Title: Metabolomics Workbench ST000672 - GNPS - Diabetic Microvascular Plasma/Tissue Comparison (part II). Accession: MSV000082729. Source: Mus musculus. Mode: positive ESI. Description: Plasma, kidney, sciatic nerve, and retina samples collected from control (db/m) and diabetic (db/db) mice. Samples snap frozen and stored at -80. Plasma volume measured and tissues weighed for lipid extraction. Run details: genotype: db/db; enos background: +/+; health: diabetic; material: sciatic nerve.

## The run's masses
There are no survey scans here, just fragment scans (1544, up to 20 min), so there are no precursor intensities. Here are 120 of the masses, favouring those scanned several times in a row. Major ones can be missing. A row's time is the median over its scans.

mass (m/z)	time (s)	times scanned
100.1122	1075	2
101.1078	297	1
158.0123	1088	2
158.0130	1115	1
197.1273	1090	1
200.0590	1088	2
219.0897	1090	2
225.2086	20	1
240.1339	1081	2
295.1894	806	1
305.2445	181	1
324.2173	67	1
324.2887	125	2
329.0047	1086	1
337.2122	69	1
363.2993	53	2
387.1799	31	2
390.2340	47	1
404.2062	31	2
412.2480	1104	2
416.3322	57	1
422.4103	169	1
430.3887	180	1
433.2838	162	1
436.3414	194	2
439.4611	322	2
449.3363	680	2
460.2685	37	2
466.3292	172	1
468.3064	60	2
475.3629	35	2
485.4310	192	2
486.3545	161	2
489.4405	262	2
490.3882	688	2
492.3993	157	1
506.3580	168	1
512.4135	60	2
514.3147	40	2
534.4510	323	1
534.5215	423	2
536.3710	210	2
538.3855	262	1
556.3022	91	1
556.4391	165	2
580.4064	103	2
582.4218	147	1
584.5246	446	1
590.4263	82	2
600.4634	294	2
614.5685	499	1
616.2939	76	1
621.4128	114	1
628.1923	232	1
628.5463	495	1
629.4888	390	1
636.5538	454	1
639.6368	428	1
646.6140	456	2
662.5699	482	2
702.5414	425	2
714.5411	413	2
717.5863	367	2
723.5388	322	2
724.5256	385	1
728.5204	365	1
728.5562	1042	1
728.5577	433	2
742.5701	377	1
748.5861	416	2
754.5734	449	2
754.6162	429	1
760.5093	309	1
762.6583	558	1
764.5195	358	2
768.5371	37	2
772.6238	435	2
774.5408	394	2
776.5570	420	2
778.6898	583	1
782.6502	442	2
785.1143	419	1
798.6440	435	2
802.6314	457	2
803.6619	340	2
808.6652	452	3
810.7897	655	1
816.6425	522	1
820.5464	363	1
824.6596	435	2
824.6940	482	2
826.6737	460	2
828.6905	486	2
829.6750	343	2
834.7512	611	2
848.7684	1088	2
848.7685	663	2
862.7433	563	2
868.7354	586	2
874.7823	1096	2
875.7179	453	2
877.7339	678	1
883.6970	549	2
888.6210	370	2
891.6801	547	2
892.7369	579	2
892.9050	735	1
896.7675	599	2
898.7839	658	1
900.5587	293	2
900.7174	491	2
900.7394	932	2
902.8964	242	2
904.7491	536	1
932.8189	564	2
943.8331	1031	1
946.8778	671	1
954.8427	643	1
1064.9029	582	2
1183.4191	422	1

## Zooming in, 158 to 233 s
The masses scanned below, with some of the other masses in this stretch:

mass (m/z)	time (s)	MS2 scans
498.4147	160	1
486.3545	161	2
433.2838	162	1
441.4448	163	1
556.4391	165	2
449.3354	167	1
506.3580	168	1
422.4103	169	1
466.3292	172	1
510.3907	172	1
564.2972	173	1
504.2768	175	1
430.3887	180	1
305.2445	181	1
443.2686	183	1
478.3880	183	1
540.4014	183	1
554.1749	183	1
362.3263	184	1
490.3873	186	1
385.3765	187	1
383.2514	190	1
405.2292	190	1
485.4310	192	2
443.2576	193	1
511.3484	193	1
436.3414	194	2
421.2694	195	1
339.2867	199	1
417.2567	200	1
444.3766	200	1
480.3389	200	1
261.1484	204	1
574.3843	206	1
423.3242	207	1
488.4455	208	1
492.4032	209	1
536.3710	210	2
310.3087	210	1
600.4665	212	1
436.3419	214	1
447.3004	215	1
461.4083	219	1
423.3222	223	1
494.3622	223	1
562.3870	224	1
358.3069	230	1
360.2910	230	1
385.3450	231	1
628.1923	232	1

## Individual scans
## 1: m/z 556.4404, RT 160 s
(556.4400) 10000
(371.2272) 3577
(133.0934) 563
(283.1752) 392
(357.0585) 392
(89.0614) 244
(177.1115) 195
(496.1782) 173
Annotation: Tentatively Octaethylene glycol monododecyl ether, CCCCCCCCCCCCOCCOCCOCCOCCOCCOCCOCCOCCO or a related isomer (C28H58O9, [M+NH4]+). (p = 0.52). Likely class: Organooxygen compounds.
Fragment ions:
177.1115 C8H17O4+
283.1752 C12H27O7+
371.2272 C16H35O9+
556.4400 C28H62NO9+ precursor

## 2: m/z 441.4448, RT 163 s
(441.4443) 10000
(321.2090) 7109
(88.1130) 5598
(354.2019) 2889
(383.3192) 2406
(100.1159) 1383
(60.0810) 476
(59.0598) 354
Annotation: Small ions: 88.1130 C5H14N+, 60.0810 C3H10N+.

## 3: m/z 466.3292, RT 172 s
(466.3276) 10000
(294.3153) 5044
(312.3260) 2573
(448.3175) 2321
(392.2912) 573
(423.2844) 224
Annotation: Composition C23H49NO6P+; not identified further. (p = 1.00).
Fragment ions:
294.3153 C20H40N+
312.3260 C20H42NO+
392.2912 C20H43NO4P+
423.2844 C21H44O6P+
448.3175 C23H47NO5P+
466.3276 C23H49NO6P+ precursor

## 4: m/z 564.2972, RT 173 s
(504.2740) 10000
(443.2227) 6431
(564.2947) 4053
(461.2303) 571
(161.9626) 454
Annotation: Tentative formulas, best first: C28H47NNaO7S+ 0.17; C23H51NO10PS+ 0.09.

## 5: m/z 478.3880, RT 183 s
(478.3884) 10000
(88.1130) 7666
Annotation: Tentative composition C29H52NO4+. (p = 0.72).
Fragment ions:
88.1130 C5H14N+
478.3884 C29H52NO4+ precursor

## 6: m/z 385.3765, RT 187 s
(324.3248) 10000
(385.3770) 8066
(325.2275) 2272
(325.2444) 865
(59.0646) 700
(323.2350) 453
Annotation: Tentative composition C23H49N2O2+. (p = 0.59).
Fragment ions:
324.3248 C21H42NO+
385.3770 C23H49N2O2+ precursor

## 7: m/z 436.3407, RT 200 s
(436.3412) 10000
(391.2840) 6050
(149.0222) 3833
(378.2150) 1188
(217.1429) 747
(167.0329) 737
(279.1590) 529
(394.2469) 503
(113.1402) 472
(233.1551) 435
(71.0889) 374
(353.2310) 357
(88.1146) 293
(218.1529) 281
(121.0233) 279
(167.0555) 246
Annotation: Tentative composition C26H46NO4+. This scan alone may not settle the call. (p = 0.72).
Fragment ions:
167.0329 C8H7O4+
217.1429 C11H21O4+
218.1529 C14H20NO+
279.1590 C16H23O4+
391.2840 C24H39O4+
436.3412 C26H46NO4+ precursor
Candidates for C26H42O4 [M+NH4]+, with the chance of each:
8% Dinonyl phthalate, CCCCCCCCCOC(=O)c1ccccc1C(=O)OCCCCCCCCC
4% Octyl decyl phthalate, CCCCCCCCCCOC(=O)c1ccccc1C(=O)OCCCCCCCC
4% bis(2-ethylheptyl) benzene-1,2-dicarboxylate, CCCCCC(CC)COC(=O)c1ccccc1C(=O)OCC(CC)CCCCC
3% 2-octadecoxycarbonylbenzoic acid, CCCCCCCCCCCCCCCCCCOC(=O)c1ccccc1C(=O)O
81% something else

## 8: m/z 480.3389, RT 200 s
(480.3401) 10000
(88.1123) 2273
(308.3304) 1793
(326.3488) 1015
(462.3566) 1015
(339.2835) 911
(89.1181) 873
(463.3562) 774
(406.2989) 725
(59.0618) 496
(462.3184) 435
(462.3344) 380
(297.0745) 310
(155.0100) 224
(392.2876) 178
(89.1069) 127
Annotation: Small ions: 89.1069 C4H13N2+, 88.1123 C5H14N+.

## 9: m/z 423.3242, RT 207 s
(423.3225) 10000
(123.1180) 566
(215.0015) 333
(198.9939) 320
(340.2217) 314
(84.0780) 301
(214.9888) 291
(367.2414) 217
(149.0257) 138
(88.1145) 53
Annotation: Tentative composition C29H43O2+.

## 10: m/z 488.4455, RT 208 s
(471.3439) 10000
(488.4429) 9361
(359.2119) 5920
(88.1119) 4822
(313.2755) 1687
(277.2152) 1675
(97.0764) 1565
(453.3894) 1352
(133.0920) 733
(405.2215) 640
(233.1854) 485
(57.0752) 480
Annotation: Small ions: 97.0764 C5H9N2+, 88.1119 C5H14N+.

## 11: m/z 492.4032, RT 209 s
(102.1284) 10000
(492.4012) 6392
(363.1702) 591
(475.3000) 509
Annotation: Small ions: 102.1284 C6H16N+. Tentative formulas, best first: C30H54NO4+ 0.62. The first would be C30H53NO4 as [M+H]+.

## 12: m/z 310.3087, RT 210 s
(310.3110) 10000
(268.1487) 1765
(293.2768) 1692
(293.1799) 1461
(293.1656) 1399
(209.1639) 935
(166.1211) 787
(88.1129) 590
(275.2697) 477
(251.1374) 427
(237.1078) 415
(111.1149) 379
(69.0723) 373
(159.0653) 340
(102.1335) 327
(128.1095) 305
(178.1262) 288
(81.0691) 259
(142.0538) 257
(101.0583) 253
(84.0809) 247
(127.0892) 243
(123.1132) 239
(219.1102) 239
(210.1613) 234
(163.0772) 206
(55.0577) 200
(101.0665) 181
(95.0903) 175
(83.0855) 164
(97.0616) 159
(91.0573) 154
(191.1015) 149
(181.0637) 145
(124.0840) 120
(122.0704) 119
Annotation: Tentative composition C20H40NO+. The call may need more than this one scan.

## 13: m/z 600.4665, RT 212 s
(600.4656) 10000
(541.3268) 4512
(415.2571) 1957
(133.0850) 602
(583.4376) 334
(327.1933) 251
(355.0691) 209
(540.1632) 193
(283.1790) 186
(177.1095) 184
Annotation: Tentative composition C30H66NO10+. The call may need more than this one scan.

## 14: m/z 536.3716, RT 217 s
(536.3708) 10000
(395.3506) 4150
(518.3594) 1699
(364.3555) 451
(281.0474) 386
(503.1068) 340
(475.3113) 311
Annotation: Lipid: LPE 22:1 (C27H54NO7P, [M+H]+).
Fragment ions:
364.3555 C24H46NO+
395.3506 C25H47O3+
518.3594 C27H53NO6P+
536.3708 C27H55NO7P+ precursor

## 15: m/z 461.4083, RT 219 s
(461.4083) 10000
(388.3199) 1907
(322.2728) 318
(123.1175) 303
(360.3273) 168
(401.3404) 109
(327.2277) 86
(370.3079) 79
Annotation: Tentative formulas, best first: C29H53N2O2+ 0.83. The first would be C29H52N2O2 as [M+H]+. Under C29H53N2O2+: fragments: 401.3404 C27H45O2+, 388.3199 C25H42NO2+, 360.3273 C24H42NO+, 322.2728 C20H36NO2+, 123.1175 C9H15+.

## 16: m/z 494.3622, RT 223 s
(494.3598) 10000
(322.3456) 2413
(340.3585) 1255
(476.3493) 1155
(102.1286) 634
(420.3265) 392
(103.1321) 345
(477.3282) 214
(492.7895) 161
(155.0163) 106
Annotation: Probably LPE O-20:1, C25H52NO6P, as [M+H]+. (p = 0.88).
Fragment ions:
102.1286 C6H16N+
322.3456 C22H44N+
340.3585 C22H46NO+
476.3493 C25H51NO5P+
494.3598 C25H53NO6P+ precursor

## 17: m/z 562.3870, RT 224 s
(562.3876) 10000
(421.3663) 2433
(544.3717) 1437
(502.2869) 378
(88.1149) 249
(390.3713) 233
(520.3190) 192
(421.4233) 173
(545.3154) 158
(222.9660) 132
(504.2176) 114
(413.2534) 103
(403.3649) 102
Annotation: Fragments are those of a lysophosphatidylethanolamine. Mass fits LPE 24:2, C29H56NO7P, as [M+H]+.
Fragment ions:
390.3713 C26H48NO+
421.3663 C27H49O3+
562.3876 C29H57NO7P+ precursor

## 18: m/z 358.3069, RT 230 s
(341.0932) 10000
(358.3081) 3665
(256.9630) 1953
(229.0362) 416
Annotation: Composition C22H41NNaO+; not identified further. This ion alone may not settle the call. Much of the strong signal is not assigned to this ion.

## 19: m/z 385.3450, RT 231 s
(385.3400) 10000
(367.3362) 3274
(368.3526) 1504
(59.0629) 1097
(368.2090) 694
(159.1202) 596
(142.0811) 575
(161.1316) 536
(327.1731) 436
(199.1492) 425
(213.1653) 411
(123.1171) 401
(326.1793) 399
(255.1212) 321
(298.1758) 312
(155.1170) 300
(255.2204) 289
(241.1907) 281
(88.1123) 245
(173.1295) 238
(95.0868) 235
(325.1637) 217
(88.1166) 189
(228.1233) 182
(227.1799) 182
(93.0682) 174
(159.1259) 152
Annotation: Precursor loses H2O to 367.3362. Small ions: 123.1171 C9H15+, 88.1123 C5H14N+.

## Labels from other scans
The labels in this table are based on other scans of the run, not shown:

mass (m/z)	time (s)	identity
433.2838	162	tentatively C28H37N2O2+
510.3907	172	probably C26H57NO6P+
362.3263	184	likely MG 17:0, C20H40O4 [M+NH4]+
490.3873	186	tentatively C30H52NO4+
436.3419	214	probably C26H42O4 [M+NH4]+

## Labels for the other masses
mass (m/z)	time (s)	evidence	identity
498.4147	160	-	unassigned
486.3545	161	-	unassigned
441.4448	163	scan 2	unassigned
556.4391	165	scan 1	tentatively Octaethylene glycol monododecyl ether or an isomer, C28H58O9 [M+NH4]+, usually a lab contaminant
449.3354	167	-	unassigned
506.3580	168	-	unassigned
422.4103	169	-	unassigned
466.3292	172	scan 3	C23H49NO6P+
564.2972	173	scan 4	unassigned
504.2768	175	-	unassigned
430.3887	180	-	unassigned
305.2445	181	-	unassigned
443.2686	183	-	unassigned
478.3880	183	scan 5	tentatively C29H52NO4+
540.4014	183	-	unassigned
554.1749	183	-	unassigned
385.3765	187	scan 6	tentatively C23H49N2O2+
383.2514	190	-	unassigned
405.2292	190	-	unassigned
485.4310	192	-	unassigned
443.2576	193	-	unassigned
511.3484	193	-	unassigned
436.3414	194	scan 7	tentatively C26H46NO4+
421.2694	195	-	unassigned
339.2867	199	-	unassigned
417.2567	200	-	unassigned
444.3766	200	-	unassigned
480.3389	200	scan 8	unassigned
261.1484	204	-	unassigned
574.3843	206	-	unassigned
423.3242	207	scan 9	tentatively C29H43O2+
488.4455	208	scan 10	unassigned
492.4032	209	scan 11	unassigned
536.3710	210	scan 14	LPE 22:1, C27H54NO7P [M+H]+
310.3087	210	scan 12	tentatively C20H40NO+
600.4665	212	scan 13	tentatively C30H66NO10+
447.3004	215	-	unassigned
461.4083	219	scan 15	unassigned
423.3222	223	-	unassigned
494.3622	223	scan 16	likely LPE O-20:1, C25H52NO6P [M+H]+
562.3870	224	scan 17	LPE 24:2, C29H56NO7P [M+H]+
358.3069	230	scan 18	probably C22H41NNaO+ (the spectrum may be mixed)
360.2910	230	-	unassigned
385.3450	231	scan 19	unassigned
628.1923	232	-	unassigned